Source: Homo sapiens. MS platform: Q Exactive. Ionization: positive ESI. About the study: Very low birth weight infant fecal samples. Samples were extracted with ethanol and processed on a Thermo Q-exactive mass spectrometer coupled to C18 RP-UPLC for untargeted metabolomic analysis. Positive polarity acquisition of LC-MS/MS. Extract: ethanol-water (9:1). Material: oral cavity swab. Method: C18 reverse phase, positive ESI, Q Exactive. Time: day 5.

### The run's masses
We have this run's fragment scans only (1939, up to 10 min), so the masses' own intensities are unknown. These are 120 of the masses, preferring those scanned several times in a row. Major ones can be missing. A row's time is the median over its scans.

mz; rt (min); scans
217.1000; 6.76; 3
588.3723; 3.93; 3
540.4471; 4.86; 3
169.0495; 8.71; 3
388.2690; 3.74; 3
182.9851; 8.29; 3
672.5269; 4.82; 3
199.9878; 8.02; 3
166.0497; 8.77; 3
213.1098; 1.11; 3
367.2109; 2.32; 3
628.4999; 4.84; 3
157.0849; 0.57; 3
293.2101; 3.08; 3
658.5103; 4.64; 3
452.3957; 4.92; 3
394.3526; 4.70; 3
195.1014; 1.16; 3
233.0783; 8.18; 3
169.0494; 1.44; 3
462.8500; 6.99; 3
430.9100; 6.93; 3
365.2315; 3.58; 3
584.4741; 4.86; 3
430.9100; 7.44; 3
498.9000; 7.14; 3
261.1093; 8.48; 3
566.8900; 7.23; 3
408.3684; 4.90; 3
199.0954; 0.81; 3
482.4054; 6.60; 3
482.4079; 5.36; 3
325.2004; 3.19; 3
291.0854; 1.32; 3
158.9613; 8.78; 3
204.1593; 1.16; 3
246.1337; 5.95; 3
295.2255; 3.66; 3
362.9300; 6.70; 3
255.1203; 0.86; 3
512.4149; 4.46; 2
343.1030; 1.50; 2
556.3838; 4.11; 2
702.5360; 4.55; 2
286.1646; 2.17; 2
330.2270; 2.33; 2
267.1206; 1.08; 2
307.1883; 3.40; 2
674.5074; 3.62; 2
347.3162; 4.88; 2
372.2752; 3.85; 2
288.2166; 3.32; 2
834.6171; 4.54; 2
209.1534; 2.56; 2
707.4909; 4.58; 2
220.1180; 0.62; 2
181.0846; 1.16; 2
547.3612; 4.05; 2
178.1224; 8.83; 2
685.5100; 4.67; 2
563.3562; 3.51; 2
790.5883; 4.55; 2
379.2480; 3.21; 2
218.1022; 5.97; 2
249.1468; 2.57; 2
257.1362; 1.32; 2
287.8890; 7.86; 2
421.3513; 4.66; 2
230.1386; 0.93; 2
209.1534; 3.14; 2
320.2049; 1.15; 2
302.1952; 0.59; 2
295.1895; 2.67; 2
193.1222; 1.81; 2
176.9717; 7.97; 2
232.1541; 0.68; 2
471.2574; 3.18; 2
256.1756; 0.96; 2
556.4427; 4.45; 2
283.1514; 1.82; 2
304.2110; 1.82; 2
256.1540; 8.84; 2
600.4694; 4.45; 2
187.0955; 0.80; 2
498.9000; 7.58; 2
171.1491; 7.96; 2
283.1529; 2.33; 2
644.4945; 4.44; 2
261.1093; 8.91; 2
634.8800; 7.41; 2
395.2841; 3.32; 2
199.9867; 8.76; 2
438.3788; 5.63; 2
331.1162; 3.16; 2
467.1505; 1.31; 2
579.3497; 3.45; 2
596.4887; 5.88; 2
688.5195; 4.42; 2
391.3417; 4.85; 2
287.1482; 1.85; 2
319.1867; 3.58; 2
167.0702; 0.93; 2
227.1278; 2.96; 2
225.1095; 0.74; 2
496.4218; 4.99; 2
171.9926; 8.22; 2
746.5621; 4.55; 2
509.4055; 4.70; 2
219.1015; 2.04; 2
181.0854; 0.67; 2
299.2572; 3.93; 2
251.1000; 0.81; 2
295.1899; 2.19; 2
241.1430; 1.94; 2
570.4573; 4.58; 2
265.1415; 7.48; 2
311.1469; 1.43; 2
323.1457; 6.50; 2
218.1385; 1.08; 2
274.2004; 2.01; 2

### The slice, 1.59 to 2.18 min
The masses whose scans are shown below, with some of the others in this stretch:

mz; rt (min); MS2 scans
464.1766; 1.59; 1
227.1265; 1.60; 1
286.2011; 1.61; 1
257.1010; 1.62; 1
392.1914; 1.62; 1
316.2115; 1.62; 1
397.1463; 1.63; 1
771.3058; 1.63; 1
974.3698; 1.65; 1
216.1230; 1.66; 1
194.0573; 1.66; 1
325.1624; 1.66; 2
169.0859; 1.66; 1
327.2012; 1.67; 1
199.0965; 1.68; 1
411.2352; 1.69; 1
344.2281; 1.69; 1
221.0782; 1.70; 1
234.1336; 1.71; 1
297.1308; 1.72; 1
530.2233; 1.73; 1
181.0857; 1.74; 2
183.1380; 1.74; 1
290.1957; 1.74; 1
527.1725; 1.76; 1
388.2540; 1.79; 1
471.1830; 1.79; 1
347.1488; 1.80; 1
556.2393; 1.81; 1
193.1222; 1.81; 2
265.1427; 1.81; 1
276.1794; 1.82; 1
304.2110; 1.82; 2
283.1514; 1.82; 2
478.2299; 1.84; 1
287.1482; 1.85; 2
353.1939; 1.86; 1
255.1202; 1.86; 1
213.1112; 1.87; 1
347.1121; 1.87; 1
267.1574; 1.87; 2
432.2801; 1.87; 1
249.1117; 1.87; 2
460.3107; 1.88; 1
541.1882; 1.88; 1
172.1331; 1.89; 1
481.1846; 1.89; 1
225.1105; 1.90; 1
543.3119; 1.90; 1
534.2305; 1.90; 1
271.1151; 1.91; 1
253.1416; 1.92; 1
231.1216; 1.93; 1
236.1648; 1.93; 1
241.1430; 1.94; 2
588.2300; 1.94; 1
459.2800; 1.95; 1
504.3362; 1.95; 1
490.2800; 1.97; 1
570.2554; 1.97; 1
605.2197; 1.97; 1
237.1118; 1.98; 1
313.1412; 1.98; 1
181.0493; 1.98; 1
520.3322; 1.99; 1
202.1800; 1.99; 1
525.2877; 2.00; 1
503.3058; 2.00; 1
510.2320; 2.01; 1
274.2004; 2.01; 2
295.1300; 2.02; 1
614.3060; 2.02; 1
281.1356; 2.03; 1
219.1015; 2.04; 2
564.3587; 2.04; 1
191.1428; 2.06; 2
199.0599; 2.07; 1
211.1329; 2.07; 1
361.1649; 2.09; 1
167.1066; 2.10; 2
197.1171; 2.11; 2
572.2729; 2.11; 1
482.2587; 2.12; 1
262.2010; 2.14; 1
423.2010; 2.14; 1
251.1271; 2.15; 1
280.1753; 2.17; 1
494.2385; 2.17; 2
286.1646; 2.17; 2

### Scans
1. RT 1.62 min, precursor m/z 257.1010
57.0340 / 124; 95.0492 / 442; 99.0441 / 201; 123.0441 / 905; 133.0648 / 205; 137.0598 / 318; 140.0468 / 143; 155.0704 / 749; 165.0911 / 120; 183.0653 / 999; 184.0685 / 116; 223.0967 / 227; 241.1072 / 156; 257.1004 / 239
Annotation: Neutral losses: C6H10O5 to 95.0492. Candidate ion formulas, none certain: C12H17O6+, score 0.61. Top candidate: [M+H]+ of C12H16O6. Assuming C12H17O6+: fragments: 183.0653 C9H11O4+, 165.0911 C10H13O2+, 155.0704 C8H11O3+, 137.0598 C8H9O2+, 133.0648 C9H9O+, 123.0441 C7H7O2+, 99.0441 C5H7O2+, 95.0492 C6H7O+, 57.0340 C3H5O+. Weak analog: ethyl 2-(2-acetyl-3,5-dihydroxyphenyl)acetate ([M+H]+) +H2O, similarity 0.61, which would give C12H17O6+.

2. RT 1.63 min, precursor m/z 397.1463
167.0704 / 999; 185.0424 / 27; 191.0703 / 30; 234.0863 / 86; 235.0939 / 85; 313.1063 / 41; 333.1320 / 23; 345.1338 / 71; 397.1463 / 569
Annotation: Tentatively Dihydrosyringin, COc1cc(CCCO)cc(OC)c1OC1OC(CO)C(O)C(O)C1O or a related isomer (C17H26O9, [M+Na]+).
Peaks:
- 167.0704 C9H11O3+
- 235.0939 C11H16NaO4+
- 397.1463 C17H26NaO9+ precursor
Candidates for C17H26O9 [M+Na]+, with the chance of each:
- Dihydrosyringin, COc1cc(CCCO)cc(OC)c1OC1OC(CO)C(O)C(O)C1O (0.41)
- not listed (0.59)

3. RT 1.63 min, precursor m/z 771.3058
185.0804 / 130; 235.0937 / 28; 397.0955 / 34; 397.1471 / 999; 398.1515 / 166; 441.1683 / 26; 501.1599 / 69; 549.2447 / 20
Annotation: Comes out with scan 2, and together they fit one molecule, C17H26O9, as [M+Na]+ there and [2M+Na]+ here. That would make the ion C34H52NaO18+.
Peaks:
- 185.0804 C9H13O4+

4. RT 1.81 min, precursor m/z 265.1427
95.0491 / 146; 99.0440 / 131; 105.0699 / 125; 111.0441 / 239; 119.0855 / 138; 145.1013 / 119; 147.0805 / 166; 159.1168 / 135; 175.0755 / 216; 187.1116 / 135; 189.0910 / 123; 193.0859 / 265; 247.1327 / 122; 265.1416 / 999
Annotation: Ion formula C15H21O4+; adduct and structure open.
Peaks:
- 95.0491 C6H7O+
- 99.0440 C5H7O2+
- 105.0699 C8H9+
- 111.0441 C6H7O2+
- 119.0855 C9H11+
- 145.1013 C11H13+
- 147.0805 C10H11O+
- 159.1168 C12H15+
- 175.0755 C11H11O2+ (C4H10O2 lost)
- 187.1116 C13H15O+ (C2H6O3 lost)
- 189.0910 C12H13O2+ (C3H8O2 lost)
- 193.0859 C11H13O3+ (C4H8O lost)
- 247.1327 C15H19O3+ (H2O lost)
- 265.1416 C15H21O4+ precursor

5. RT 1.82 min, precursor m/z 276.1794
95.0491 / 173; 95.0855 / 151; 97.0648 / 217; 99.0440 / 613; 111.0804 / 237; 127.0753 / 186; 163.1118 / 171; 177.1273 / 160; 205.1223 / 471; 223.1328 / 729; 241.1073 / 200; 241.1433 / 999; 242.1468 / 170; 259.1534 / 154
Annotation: Ion C13H26NO5+, likely [M+NH4]+ of C13H22O5; structure open.
Peaks:
- 95.0491 C6H7O+
- 95.0855 C7H11+
- 97.0648 C6H9O+
- 99.0440 C5H7O2+
- 111.0804 C7H11O+
- 127.0753 C7H11O2+
- 163.1118 C11H15O+
- 177.1273 C12H17O+
- 205.1223 C13H17O2+
- 223.1328 C13H19O3+ (2 H2O + NH3 lost)
- 241.1433 C13H21O4+ (H2O + NH3 lost)
- 259.1534 C13H23O5+ (NH3 lost)

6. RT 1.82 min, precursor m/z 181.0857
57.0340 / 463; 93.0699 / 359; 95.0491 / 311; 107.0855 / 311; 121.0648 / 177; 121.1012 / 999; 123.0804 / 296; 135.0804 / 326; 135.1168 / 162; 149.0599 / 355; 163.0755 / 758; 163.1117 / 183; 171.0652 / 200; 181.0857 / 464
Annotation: Ion formula C10H13O3+; adduct and structure open.
Peaks:
- 57.0340 C3H5O+
- 93.0699 C7H9+ (C3H4O3 lost)
- 95.0491 C6H7O+ (C4H6O2 lost)
- 107.0855 C8H11+ (C2H2O3 lost)
- 121.0648 C8H9O+ (C2H4O2 lost)
- 135.0804 C9H11O+ (CH2O2 lost)
- 149.0599 C9H9O2+ (CH4O lost)
- 163.0755 C10H11O2+ (H2O lost)
- 181.0857 C10H13O3+ precursor

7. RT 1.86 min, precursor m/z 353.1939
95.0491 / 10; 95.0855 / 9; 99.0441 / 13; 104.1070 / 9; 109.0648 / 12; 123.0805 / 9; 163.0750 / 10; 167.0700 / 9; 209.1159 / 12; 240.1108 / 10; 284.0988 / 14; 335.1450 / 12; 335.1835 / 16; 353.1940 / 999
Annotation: Best ion formula, uncertain: C17H30NaO6+. This scan alone may not settle the call.
Peaks:
- 95.0491 C6H7O+
- 95.0855 C7H11+
- 99.0441 C5H7O2+
- 109.0648 C7H9O+
- 163.0750 C10H11O2+
- 167.0700 C9H11O3+
- 335.1835 C17H28NaO5+ (H2O lost)
- 353.1940 C17H30NaO6+ precursor

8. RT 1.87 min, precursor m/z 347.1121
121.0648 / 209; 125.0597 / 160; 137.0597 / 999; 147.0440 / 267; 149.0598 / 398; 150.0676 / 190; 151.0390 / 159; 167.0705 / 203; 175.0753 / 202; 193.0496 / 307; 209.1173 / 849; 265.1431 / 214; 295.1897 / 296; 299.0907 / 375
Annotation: Ion formula C18H19O7+; adduct and structure open.
Peaks:
- 121.0648 C8H9O+
- 125.0597 C7H9O2+
- 137.0597 C8H9O2+
- 147.0440 C9H7O2+
- 149.0598 C9H9O2+
- 150.0676 C9H10O2+•
- 151.0390 C8H7O3+
- 167.0705 C9H11O3+
- 175.0753 C11H11O2+
- 193.0496 C10H9O4+
- 299.0907 C17H15O5+ (CH4O2 lost)
Candidates for C18H20O8 [M+H-H2O]+, with the chance of each:
- guaiacylglycerol-beta-vanillic acid ether, COc1cc(C(O)C(CO)Oc2ccc(C(=O)O)cc2OC)ccc1O (0.10)
- not listed (0.90)

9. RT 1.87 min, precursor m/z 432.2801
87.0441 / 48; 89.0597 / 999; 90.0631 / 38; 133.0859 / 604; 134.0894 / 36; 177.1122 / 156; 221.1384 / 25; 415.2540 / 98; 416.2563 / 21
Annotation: Likely Nonaethylene glycol, OCCOCCOCCOCCOCCOCCOCCOCCOCCO (C18H38O10, [M+NH4]+). Class: Organooxygen compounds.
Peaks:
- 87.0441 C4H7O2+
- 89.0597 C4H9O2+ from *CCOCCO
- 133.0859 C6H13O3+ from *CCOCCOCCO
- 177.1122 C8H17O4+ from *CCOCCOCCOCCO
- 415.2540 C18H39O10+ (NH3 lost)
Candidates for C18H38O10 [M+NH4]+, with the chance of each:
- Nonaethylene glycol, OCCOCCOCCOCCOCCOCCOCCOCCOCCO (0.88)
- not listed (0.12)

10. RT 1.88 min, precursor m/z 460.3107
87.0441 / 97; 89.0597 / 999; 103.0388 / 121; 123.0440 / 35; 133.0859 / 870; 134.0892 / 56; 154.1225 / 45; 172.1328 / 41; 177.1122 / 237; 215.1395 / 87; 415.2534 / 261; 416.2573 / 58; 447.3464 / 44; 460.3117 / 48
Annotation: Tentatively PEG-10EO, CCOCCOCCOCCOCCOCCOCCOCCOCCOCCO (C20H42O10, [M+NH4]+). Class: Organooxygen compounds.
Peaks:
- 87.0441 C4H7O2+
- 89.0597 C4H9O2+
- 103.0388 C4H7O3+
- 133.0859 C6H13O3+
- 154.1225 C9H16NO+
- 172.1328 C9H18NO2+
- 177.1122 C8H17O4+
- 415.2534 C18H39O10+ (C2H7N lost)
- 460.3117 C20H46NO10+ precursor
Candidates for C20H42O10 [M+NH4]+, with the chance of each:
- PEG-10EO, CCOCCOCCOCCOCCOCCOCCOCCOCCOCCO (0.53)
- not listed (0.47)

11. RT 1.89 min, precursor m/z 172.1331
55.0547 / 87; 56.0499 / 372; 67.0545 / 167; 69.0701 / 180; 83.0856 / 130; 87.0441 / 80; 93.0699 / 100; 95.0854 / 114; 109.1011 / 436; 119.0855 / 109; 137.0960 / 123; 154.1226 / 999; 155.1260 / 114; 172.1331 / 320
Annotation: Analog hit: gamma-Decalactone | CCCCCCC1CCC(=O)O1 | [M+H]+ | delta +0.9952 | +N -CH. (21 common, 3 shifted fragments) Likely C9H17NO2, observed as [M+H]+. The link is tentative.
Peaks:
- 55.0547 C4H7+
- 56.0499 C3H6N+
- 67.0545 C5H7+
- 69.0701 C5H9+
- 83.0856 C6H11+ (C3H7NO2 lost)
- 93.0699 C7H9+
- 95.0854 C7H11+ (C2H7NO2 lost)
- 109.1011 C8H13+ (CH5NO2 lost)
- 119.0855 C9H11+ (2 H2O + NH3 lost)
- 154.1226 C9H16NO+ (H2O lost)
- 172.1331 C9H18NO2+ precursor

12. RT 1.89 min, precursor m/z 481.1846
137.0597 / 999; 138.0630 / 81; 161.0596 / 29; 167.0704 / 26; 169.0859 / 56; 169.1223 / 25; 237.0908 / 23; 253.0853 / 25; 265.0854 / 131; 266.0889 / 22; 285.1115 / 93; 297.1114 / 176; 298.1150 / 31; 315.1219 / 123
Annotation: Best ion formula, uncertain: C27H29O8+.
Peaks:
- 137.0597 C8H9O2+
- 169.0859 C9H13O3+
- 265.0854 C17H13O3+
- 285.1115 C17H17O4+
- 297.1114 C18H17O4+
- 315.1219 C18H19O5+

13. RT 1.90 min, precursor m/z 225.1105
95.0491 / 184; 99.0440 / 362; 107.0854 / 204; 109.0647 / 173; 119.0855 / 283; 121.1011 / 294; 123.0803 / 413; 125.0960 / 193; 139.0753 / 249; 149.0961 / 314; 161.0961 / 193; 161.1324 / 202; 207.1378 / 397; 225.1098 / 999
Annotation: Low-mass fragments fit 119.0855 C9H11+, 107.0854 C8H11+.

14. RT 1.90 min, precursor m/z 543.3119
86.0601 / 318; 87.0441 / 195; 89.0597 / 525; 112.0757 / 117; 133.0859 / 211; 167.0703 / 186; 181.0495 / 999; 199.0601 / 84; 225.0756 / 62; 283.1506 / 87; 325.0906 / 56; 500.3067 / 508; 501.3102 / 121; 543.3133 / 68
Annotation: Neutral losses: HNCO to 500.3067. Low-mass fragments fit 89.0597 C4H9O2+, 87.0441 C4H7O2+, 86.0601 C4H8NO+. Candidate ion formulas, none certain: C27H47N2O7S+, score 0.17.

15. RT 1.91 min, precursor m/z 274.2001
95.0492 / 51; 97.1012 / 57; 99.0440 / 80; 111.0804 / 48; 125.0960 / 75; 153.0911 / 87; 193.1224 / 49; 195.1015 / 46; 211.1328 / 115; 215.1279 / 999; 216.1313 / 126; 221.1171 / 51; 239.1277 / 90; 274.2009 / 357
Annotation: Ion C14H28NO4+, likely [M]+ of C14H28NO4; structure open.
Peaks:
- 95.0492 C6H7O+
- 97.1012 C7H13+
- 99.0440 C5H7O2+
- 111.0804 C7H11O+
- 193.1224 C12H17O2+
- 211.1328 C12H19O3+
- 215.1279 C11H19O4+ (C3H9N lost)
- 274.2009 C14H28NO4+ precursor
Candidates for C14H28NO4 [M]+, with the chance of each:
- 2-(8-carboxyoctanoyloxy)ethyl-trimethylazanium, C[N+](C)(C)CCOC(=O)CCCCCCCC(=O)O (in silico) (0.11)
- not listed (0.89)

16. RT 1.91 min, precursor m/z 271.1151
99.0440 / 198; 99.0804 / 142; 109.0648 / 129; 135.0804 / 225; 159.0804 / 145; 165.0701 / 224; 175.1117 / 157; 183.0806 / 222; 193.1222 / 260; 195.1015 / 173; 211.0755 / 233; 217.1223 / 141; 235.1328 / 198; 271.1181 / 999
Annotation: No annotation.

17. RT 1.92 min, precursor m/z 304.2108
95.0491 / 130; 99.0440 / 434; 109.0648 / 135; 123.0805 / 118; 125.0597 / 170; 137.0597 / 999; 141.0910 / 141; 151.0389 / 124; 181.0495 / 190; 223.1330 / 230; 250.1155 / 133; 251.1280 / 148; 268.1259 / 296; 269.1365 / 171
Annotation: Best ion formula, uncertain: C15H30NO5+. This ion alone may not settle the call.
Peaks:
- 95.0491 C6H7O+
- 99.0440 C5H7O2+
- 109.0648 C7H9O+
- 125.0597 C7H9O2+
- 137.0597 C8H9O2+
- 141.0910 C8H13O2+
- 151.0389 C8H7O3+
- 223.1330 C13H19O3+

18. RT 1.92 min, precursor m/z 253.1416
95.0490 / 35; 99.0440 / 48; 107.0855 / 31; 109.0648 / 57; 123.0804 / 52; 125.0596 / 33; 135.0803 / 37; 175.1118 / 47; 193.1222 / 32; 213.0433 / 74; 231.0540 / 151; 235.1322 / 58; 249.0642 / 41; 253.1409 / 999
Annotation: Neutral losses: H2O to 235.1322. Low-mass fragments fit 107.0855 C8H11+.

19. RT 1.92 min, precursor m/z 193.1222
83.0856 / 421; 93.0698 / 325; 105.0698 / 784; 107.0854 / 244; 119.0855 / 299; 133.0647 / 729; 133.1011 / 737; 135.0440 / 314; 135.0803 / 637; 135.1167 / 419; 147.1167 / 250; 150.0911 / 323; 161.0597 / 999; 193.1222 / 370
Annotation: Ion formula C12H17O2+; adduct and structure open.
Peaks:
- 83.0856 C6H11+
- 93.0698 C7H9+
- 105.0698 C8H9+ (C4H8O2 lost)
- 107.0854 C8H11+ (C4H6O2 lost)
- 119.0855 C9H11+ (C3H6O2 lost)
- 133.0647 C9H9O+ (C3H8O lost)
- 133.1011 C10H13+ (C2H4O2 lost)
- 135.0440 C8H7O2+ (C4H10 lost)
- 135.0803 C9H11O+ (C3H6O lost)
- 135.1167 C10H15+ (C2H2O2 lost)
- 147.1167 C11H15+ (CH2O2 lost)
- 193.1222 C12H17O2+ precursor

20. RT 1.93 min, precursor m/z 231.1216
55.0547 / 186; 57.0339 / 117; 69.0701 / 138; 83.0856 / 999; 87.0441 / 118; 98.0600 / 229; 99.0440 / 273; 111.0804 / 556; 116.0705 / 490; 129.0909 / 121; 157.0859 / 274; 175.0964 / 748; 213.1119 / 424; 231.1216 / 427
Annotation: Ion C11H19O5+, likely [M+H]+ of C11H18O5; structure open.
Peaks:
- 55.0547 C4H7+
- 57.0339 C3H5O+
- 69.0701 C5H9+
- 83.0856 C6H11+
- 87.0441 C4H7O2+
- 99.0440 C5H7O2+
- 111.0804 C7H11O+
- 129.0909 C7H13O2+
- 157.0859 C8H13O3+ (C3H6O2 lost)
- 175.0964 C8H15O4+ (C3H4O lost)
- 213.1119 C11H17O4+ (H2O lost)
- 231.1216 C11H19O5+ precursor
Candidates for C11H18O5 [M+H]+, with the chance of each:
- 8-(oxiran-2-ylmethoxy)-8-oxooctanoic acid, O=C(O)CCCCCCC(=O)OCC1CO1 (0.28)
- not listed (0.72)

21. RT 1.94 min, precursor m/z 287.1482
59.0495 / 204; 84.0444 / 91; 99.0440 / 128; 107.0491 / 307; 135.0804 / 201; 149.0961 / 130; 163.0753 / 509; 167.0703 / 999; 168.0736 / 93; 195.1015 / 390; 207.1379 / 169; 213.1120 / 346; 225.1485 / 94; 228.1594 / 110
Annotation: Ion C14H23O6+, likely [M+H]+ of C14H22O6; structure open.
Peaks:
- 59.0495 C3H7O+
- 99.0440 C5H7O2+
- 107.0491 C7H7O+
- 135.0804 C9H11O+
- 149.0961 C10H13O+
- 167.0703 C9H11O3+
- 195.1015 C11H15O3+ (C3H8O3 lost)
- 207.1379 C13H19O2+ (CH4O4 lost)
- 213.1120 C11H17O4+ (C3H6O2 lost)
- 225.1485 C13H21O3+ (CH2O3 lost)
Candidates for C14H22O6 [M+H]+, with the chance of each:
- COc1cc(CCCO)cc(OC)c1OC(CO)CO (0.13)
- not listed (0.87)

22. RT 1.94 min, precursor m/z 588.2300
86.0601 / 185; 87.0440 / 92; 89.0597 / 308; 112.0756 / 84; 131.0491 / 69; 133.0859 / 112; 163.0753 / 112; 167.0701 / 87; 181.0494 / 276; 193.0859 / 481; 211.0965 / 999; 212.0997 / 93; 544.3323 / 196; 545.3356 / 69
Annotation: Ion C26H38NO14+, likely [M+NH4]+ of C26H34O14; structure open.
Peaks:
- 87.0440 C4H7O2+
- 89.0597 C4H9O2+
- 131.0491 C9H7O+
- 133.0859 C6H13O3+
- 163.0753 C10H11O2+
- 167.0701 C9H11O3+
- 181.0494 C9H9O4+
- 193.0859 C11H13O3+
- 211.0965 C11H15O4+

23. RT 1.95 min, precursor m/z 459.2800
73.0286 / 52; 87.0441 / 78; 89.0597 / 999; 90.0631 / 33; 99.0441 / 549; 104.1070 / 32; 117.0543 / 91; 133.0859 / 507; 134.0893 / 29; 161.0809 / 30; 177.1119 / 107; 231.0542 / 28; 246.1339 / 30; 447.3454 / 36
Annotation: Likely decaethylene glycol, OCCOCCOCCOCCOCCOCCOCCOCCOCCOCCO (C20H42O11, [M+H]+). Class: Organooxygen compounds.
Peaks:
- 73.0286 C3H5O2+
- 87.0441 C4H7O2+
- 89.0597 C4H9O2+ from *CCOCCO
- 99.0441 C5H7O2+
- 117.0543 C5H9O3+
- 133.0859 C6H13O3+ from *CCOCCOCCO
- 177.1119 C8H17O4+ from *CCOCCOCCOCCO
Candidates for C20H42O11 [M+H]+, with the chance of each:
- decaethylene glycol, OCCOCCOCCOCCOCCOCCOCCOCCOCCOCCO (0.76)
- not listed (0.24)

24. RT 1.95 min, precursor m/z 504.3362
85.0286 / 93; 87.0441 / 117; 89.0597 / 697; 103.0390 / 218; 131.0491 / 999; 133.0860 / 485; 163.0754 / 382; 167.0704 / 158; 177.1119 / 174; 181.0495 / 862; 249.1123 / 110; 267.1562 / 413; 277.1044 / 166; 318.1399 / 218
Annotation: Best ion formula, uncertain: C22H50NO11+. Class: Organooxygen compounds.
Peaks:
- 85.0286 C4H5O2+
- 87.0441 C4H7O2+
- 89.0597 C4H9O2+
- 103.0390 C4H7O3+
- 131.0491 C9H7O+
- 133.0860 C6H13O3+
- 163.0754 C10H11O2+
- 167.0704 C9H11O3+
- 177.1119 C8H17O4+
- 181.0495 C9H9O4+
- 249.1123 C14H17O4+
- 318.1399 C10H24NO10+

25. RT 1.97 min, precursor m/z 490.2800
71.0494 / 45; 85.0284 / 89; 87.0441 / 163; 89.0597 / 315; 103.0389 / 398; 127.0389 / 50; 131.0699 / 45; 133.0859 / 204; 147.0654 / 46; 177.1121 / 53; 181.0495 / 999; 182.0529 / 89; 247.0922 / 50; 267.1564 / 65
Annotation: Low-mass fragments fit 103.0389 C4H7O3+, 89.0597 C4H9O2+, 87.0441 C4H7O2+, 85.0284 C4H5O2+.

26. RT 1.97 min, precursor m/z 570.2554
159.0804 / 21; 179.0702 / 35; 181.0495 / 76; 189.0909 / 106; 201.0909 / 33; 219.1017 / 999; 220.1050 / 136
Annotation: Tentatively 5'-Methoxyisolariciresinol 3alpha-O-beta-glucopyranoside, COc1cc2c(cc1O)C(c1cc(OC)c(O)c(OC)c1)C(COC1OC(CO)C(O)C(O)C1O)C(CO)C2 or a related isomer (C27H36O12, [M+NH4]+). Class: Lignan glycosides.
Peaks:
- 181.0495 C9H9O4+
- 189.0909 C12H13O2+
- 219.1017 C13H15O3+
Candidates for C27H36O12 [M+NH4]+, with the chance of each:
- 5'-Methoxyisolariciresinol 3alpha-O-beta-glucopyranoside, COc1cc2c(cc1O)C(c1cc(OC)c(O)c(OC)c1)C(COC1OC(CO)C(O)C(O)C1O)C(CO)C2 (0.18)
- Lyoniside, COc1cc(C2c3c(cc(OC)c(O)c3OC)CC(CO)C2COC2OCC(O)C(O)C2O)cc(OC)c1O (0.13)
- not listed (0.69)

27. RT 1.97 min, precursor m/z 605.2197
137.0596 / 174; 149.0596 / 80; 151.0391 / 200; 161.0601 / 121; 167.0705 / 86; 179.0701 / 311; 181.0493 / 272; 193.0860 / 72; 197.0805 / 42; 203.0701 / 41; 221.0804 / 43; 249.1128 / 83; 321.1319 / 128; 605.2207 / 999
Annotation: Tentatively Lyoniresinol 9'-glucoside, COc1cc(C2c3c(cc(OC)c(O)c3OC)CC(CO)C2COC2OC(CO)C(O)C(O)C2O)cc(OC)c1O or a related isomer (C28H38O13, [M+Na]+).
Peaks:
- 137.0596 C8H9O2+
- 149.0596 C9H9O2+
- 151.0391 C8H7O3+
- 161.0601 C10H9O2+
- 167.0705 C9H11O3+
- 179.0701 C10H11O3+
- 181.0493 C9H9O4+
- 193.0860 C11H13O3+
- 197.0805 C10H13O4+
- 203.0701 C12H11O3+
- 221.0804 C12H13O4+
- 249.1128 C14H17O4+
- 605.2207 C28H38NaO13+ precursor
Candidates for C28H38O13 [M+Na]+, with the chance of each:
- Lyoniresinol 9'-glucoside, COc1cc(C2c3c(cc(OC)c(O)c3OC)CC(CO)C2COC2OC(CO)C(O)C(O)C2O)cc(OC)c1O (0.36)
- Lyoniresinol 9-glucoside, COc1cc(C2c3c(cc(OC)c(O)c3OC)CC(COC3OC(CO)C(O)C(O)C3O)C2CO)cc(OC)c1O (0.05)
- not listed (0.59)

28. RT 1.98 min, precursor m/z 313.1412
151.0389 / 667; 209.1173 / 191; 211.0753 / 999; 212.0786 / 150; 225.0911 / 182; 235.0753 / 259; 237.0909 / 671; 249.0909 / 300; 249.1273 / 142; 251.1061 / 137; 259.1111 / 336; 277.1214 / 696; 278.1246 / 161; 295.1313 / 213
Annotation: Ion C19H21O4+, likely [M+H]+ of C19H20O4; structure open. This scan alone may not settle the call.
Peaks:
- 151.0389 C8H7O3+
- 209.1173 C12H17O3+
- 211.0753 C14H11O2+
- 225.0911 C15H13O2+ (C4H8O2 lost)
- 235.0753 C16H11O2+
- 237.0909 C16H13O2+ (C3H8O2 lost)
- 249.0909 C17H13O2+
- 249.1273 C18H17O+ (CH2O2 + H2O lost)
- 251.1061 C17H15O2+ (C2H6O2 lost)
- 259.1111 C19H15O+ (3 H2O lost)
- 277.1214 C19H17O2+ (2 H2O lost)
- 295.1313 C19H19O3+ (H2O lost)

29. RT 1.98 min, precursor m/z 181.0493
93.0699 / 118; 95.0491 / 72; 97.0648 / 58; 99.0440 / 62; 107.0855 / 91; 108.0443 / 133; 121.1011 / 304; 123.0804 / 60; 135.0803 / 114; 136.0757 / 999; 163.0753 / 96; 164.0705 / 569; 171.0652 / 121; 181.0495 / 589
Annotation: Ion formula C9H9O4+; adduct and structure open. May be an in-source fragment. Some main peaks are unassigned, so the spectrum may be mixed.

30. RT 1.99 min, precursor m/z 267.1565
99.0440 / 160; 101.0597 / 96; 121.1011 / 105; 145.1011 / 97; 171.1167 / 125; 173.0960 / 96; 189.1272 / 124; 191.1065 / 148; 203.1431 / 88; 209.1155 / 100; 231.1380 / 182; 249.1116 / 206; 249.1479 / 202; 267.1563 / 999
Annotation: Best ion formula, uncertain: C13H24NaO4+. This scan alone may not settle the call.
Peaks:
- 99.0440 C5H7O2+
- 101.0597 C5H9O2+
- 145.1011 C11H13+
- 171.1167 C13H15+
- 189.1272 C13H17O+
- 209.1155 C10H18NaO3+ (C3H6O lost)
- 267.1563 C13H24NaO4+ precursor

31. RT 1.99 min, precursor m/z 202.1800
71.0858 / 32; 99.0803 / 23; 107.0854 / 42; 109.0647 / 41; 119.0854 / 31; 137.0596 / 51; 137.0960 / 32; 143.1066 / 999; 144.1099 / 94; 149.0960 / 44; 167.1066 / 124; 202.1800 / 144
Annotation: Likely Hexanoylcholine, CCCCCC(=O)OCC[N+](C)(C)C (C11H24NO2, [M]+).
Peaks:
- 107.0854 C8H11+
- 109.0647 C7H9O+
- 143.1066 C8H15O2+ from *CCOC(=O)CCCCC
- 202.1800 C11H24NO2+ precursor
Candidates for C11H24NO2 [M]+, with the chance of each:
- Hexanoylcholine, CCCCCC(=O)OCC[N+](C)(C)C (0.71)
- not listed (0.29)

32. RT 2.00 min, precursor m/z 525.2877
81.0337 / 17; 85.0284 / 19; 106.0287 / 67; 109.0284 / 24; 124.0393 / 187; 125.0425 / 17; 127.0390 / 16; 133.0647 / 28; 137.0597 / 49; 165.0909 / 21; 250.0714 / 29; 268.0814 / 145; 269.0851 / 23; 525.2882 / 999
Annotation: Best ion formula, uncertain: C24H45O12+. This scan alone may not settle the call.

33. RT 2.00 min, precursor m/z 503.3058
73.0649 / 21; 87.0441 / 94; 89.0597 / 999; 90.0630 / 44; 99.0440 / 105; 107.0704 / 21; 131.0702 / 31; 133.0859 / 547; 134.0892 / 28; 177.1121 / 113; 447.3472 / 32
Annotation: C22H46O12, seen as [M+H]+. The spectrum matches undecaethylene glycol, OCCOCCOCCOCCOCCOCCOCCOCCOCCOCCOCCO (MSI level 2). No standard was run, so an isomer is possible. Class: Organooxygen compounds.
Peaks:
- 87.0441 C4H7O2+
- 89.0597 C4H9O2+ from *CCOCCO
- 107.0704 C4H11O3+ from *OCCOCCO
- 131.0702 C6H11O3+
- 133.0859 C6H13O3+ from *CCOCCOCCO
- 177.1121 C8H17O4+ from *CCOCCOCCOCCO

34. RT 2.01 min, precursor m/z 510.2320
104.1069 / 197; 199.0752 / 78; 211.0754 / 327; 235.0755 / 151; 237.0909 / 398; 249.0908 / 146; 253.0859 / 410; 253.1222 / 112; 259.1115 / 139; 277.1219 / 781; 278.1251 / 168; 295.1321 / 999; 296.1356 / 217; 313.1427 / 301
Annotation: Ion C25H36NO10+, likely [M+NH4]+ of C25H32O10; structure open.
Peaks:
- 199.0752 C13H11O2+
- 211.0754 C14H11O2+
- 235.0755 C16H11O2+
- 237.0909 C16H13O2+
- 249.0908 C17H13O2+
- 253.0859 C16H13O3+
- 253.1222 C17H17O2+
- 259.1115 C19H15O+
- 277.1219 C19H17O2+
- 313.1427 C19H21O4+

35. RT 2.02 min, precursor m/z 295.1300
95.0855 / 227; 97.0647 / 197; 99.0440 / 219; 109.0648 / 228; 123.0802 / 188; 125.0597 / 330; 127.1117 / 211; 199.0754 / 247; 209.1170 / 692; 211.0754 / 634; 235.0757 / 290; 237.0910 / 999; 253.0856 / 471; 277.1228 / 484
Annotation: Elutes with scan 28, and together they fit one molecule, C19H20O4, as [M+H]+ there and [M+H-H2O]+ here. That would make the ion C19H19O3+.
Peaks:
- 95.0855 C7H11+
- 97.0647 C6H9O+
- 99.0440 C5H7O2+
- 109.0648 C7H9O+
- 125.0597 C7H9O2+
- 199.0754 C13H11O2+ (C6H8O lost)
- 211.0754 C14H11O2+ (C5H8O lost)
- 235.0757 C16H11O2+ (C3H8O lost)
- 237.0910 C16H13O2+ (C3H6O lost)
- 253.0856 C16H13O3+ (C3H6 lost)
- 277.1228 C19H17O2+ (H2O lost)
Candidates for C19H18O3 [M+H]+, with the chance of each:
- O=C1C=CCCc2ccc(O)c(c2)-c2cc(ccc2O)CC1 (0.31)
- O=C1C=CCCCc2ccc(O)c(c2)-c2cc(ccc2O)C1 (0.09)
- not listed (0.60)

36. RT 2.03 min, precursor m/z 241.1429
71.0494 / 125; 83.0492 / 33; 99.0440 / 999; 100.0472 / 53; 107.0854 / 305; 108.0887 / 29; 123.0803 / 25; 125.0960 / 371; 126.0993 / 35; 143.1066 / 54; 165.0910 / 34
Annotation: Ion C13H21O4+, likely [M+H]+ of C13H20O4; structure open.
Peaks:
- 71.0494 C4H7O+
- 99.0440 C5H7O2+
- 107.0854 C8H11+
- 143.1066 C8H15O2+ (C5H6O2 lost)
Candidates for C13H20O4 [M+H]+, with the chance of each:
- 6,6-dimethylundecane-2,5,7,10-tetrone, CC(=O)CCC(=O)C(C)(C)C(=O)CCC(C)=O (in silico) (0.13)
- tridecane-2,5,9,12-tetrone, CC(=O)CCC(=O)CCCC(=O)CCC(C)=O (0.08)
- CC12CCC3(OO1)C(C)(C)CCC(=O)C3(C)O2 (0.03)
- not listed (0.76)

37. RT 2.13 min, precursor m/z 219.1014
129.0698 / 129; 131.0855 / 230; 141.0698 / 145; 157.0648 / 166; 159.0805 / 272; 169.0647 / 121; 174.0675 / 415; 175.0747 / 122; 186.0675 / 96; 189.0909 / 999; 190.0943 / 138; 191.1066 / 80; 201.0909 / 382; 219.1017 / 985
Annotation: Ion formula C13H15O3+; adduct and structure open.
Peaks:
- 129.0698 C10H9+ (C3H6O3 lost)
- 131.0855 C10H11+ (C3H4O3 lost)
- 141.0698 C11H9+ (C2H6O3 lost)
- 157.0648 C11H9O+ (C2H6O2 lost)
- 159.0805 C11H11O+ (C2H4O2 lost)
- 169.0647 C12H9O+
- 174.0675 C11H10O2+•
- 175.0747 C11H11O2+ (C2H4O lost)
- 189.0909 C12H13O2+ (CH2O lost)
- 191.1066 C12H15O2+ (CO lost)
- 201.0909 C13H13O2+ (H2O lost)
- 219.1017 C13H15O3+ precursor

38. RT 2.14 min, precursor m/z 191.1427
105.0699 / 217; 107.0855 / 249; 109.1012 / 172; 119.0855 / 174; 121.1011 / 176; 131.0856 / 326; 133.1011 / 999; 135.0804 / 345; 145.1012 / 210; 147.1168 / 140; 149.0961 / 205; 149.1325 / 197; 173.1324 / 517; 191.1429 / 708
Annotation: Ion formula C13H19O+; adduct and structure open.
Peaks:
- 105.0699 C8H9+ (C5H10O lost)
- 107.0855 C8H11+ (C5H8O lost)
- 109.1012 C8H13+ (C5H6O lost)
- 119.0855 C9H11+ (C4H8O lost)
- 131.0856 C10H11+ (C3H8O lost)
- 133.1011 C10H13+ (C3H6O lost)
- 135.0804 C9H11O+ (C4H8 lost)
- 145.1012 C11H13+ (C2H6O lost)
- 147.1168 C11H15+ (C2H4O lost)
- 149.0961 C10H13O+ (C3H6 lost)
- 149.1325 C11H17+ (C2H2O lost)
- 173.1324 C13H17+ (H2O lost)
- 191.1429 C13H19O+ precursor

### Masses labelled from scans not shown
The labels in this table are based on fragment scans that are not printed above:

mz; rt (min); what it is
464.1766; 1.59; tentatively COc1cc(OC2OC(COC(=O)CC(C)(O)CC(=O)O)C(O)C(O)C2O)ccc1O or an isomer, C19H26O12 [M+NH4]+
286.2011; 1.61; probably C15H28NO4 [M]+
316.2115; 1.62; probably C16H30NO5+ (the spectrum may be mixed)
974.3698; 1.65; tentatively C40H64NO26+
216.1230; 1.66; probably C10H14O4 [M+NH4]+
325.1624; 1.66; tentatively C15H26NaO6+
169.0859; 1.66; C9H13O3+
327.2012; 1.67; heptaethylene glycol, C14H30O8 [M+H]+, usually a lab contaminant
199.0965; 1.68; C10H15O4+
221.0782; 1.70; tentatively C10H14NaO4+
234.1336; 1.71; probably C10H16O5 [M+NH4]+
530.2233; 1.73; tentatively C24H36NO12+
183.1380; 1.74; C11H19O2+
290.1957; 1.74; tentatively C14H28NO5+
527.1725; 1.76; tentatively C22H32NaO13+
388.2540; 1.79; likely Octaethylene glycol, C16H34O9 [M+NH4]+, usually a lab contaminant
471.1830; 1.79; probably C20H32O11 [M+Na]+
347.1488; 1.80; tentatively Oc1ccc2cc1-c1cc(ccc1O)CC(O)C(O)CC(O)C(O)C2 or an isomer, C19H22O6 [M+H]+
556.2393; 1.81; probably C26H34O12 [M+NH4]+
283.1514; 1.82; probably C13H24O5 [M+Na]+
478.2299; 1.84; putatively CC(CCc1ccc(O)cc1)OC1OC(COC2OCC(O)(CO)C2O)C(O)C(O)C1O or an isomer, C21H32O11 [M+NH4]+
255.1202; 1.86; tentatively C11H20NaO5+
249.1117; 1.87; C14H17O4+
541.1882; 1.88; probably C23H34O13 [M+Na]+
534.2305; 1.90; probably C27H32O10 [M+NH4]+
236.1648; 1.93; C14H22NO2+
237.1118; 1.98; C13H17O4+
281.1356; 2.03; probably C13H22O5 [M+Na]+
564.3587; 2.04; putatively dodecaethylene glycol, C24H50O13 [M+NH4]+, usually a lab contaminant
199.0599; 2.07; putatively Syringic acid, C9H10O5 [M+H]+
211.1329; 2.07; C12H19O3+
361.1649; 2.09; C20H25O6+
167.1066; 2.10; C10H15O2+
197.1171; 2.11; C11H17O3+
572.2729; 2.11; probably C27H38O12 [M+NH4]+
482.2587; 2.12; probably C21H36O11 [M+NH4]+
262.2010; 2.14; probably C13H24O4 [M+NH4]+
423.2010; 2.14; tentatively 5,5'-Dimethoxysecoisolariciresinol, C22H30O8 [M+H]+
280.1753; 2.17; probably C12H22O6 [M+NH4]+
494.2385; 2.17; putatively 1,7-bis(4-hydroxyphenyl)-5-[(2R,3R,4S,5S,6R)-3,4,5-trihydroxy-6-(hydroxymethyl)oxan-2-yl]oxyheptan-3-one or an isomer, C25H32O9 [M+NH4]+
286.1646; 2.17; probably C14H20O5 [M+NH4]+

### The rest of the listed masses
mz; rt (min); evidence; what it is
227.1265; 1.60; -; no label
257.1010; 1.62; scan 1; no label
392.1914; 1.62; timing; probably [M+NH4]+ of the molecule that gives 397.1463 (tentatively Dihydrosyringin or an isomer)
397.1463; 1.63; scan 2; tentatively Dihydrosyringin or an isomer, C17H26O9 [M+Na]+
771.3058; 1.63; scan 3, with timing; probably [2M+Na]+ of the molecule that gives 397.1463 (tentatively Dihydrosyringin or an isomer)
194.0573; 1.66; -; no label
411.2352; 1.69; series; likely a PEG-type polymer or detergent, in a series 44.026 Da apart in neutral mass
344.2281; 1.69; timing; probably [M+NH4]+ of the molecule that gives 327.2012 (heptaethylene glycol), usually a lab contaminant
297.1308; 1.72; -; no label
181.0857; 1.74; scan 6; C10H13O3+
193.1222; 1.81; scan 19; C12H17O2+
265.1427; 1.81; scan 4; C15H21O4+
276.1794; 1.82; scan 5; probably C13H22O5 [M+NH4]+
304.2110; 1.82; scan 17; tentatively C15H30NO5+
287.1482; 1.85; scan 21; probably C14H22O6 [M+H]+
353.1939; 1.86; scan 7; tentatively C17H30NaO6+
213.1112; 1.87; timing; probably [M+H-H2O]+ of the molecule that gives 231.1216 (C11H18O5)
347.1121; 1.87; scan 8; C18H19O7+
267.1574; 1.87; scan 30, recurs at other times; tentatively C13H24NaO4+ (perhaps background, or a peak's tail)
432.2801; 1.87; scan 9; likely Nonaethylene glycol, C18H38O10 [M+NH4]+, usually a lab contaminant
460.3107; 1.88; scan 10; tentatively PEG-10EO, C20H42O10 [M+NH4]+, usually a lab contaminant
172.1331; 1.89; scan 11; probably C9H17NO2 [M+H]+
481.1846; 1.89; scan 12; tentatively C27H29O8+
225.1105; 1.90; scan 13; no label
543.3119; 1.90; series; likely a PEG-type polymer or detergent, in a series 44.026 Da apart in neutral mass
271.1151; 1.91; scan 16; no label
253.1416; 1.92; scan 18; no label
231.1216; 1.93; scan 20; probably C11H18O5 [M+H]+
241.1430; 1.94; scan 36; probably C13H20O4 [M+H]+
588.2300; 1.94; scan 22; probably C26H34O14 [M+NH4]+
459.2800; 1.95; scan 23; likely decaethylene glycol, C20H42O11 [M+H]+, usually a lab contaminant
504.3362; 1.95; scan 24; tentatively C22H50NO11+, in a PEG-type series, so probably a contaminant
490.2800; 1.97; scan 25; no label
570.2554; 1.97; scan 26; tentatively 5'-Methoxyisolariciresinol 3alpha-O-beta-glucopyranoside or an isomer, C27H36O12 [M+NH4]+
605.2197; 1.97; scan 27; tentatively Lyoniresinol 9'-glucoside or an isomer, C28H38O13 [M+Na]+
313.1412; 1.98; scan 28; probably C19H20O4 [M+H]+
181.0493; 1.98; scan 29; probably C9H9O4+ (the spectrum may be mixed)
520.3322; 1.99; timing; probably [M+NH4]+ of the molecule that gives 503.3058 (putatively undecaethylene glycol), usually a lab contaminant
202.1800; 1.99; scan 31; likely Hexanoylcholine, C11H24NO2 [M]+
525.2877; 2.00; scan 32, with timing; tentatively C24H45O12+, though it may just be [M+Na]+ of the molecule that gives 503.3058 (putatively undecaethylene glycol), usually a lab contaminant
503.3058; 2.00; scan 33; putatively undecaethylene glycol, C22H46O12 [M+H]+, usually a lab contaminant
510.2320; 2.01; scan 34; probably C25H32O10 [M+NH4]+
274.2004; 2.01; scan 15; probably C14H28NO4 [M]+
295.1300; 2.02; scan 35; probably C19H18O3 [M+H]+
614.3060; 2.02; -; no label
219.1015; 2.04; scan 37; C13H15O3+
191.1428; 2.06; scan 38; C13H19O+
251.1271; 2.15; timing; probably [M+H-H2O]+ of the molecule that gives 286.1646 (C14H20O5)

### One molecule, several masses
- At 1.63 min, 3 masses probably come from one molecule, tentatively Dihydrosyringin or an isomer (C17H26O9): 397.1463 [M+Na]+, 392.1914 [M+NH4]+ and 771.3058 [2M+Na]+.
- At 1.67 min, 2 masses probably come from one molecule, heptaethylene glycol (C14H30O8), usually a lab contaminant: 327.2012 [M+H]+ and 344.2281 [M+NH4]+.
- At 1.93 min, 2 masses probably come from one molecule, C11H18O5: 231.1216 [M+H]+ and 213.1112 [M+H-H2O]+.
- At 2.00 min, 2 masses probably come from one molecule, putatively undecaethylene glycol (C22H46O12), usually a lab contaminant: 503.3058 [M+H]+ and 520.3322 [M+NH4]+.
- At 2.17 min, 2 masses probably come from one molecule, C14H20O5: 286.1646 [M+NH4]+ and 251.1271 [M+H-H2O]+.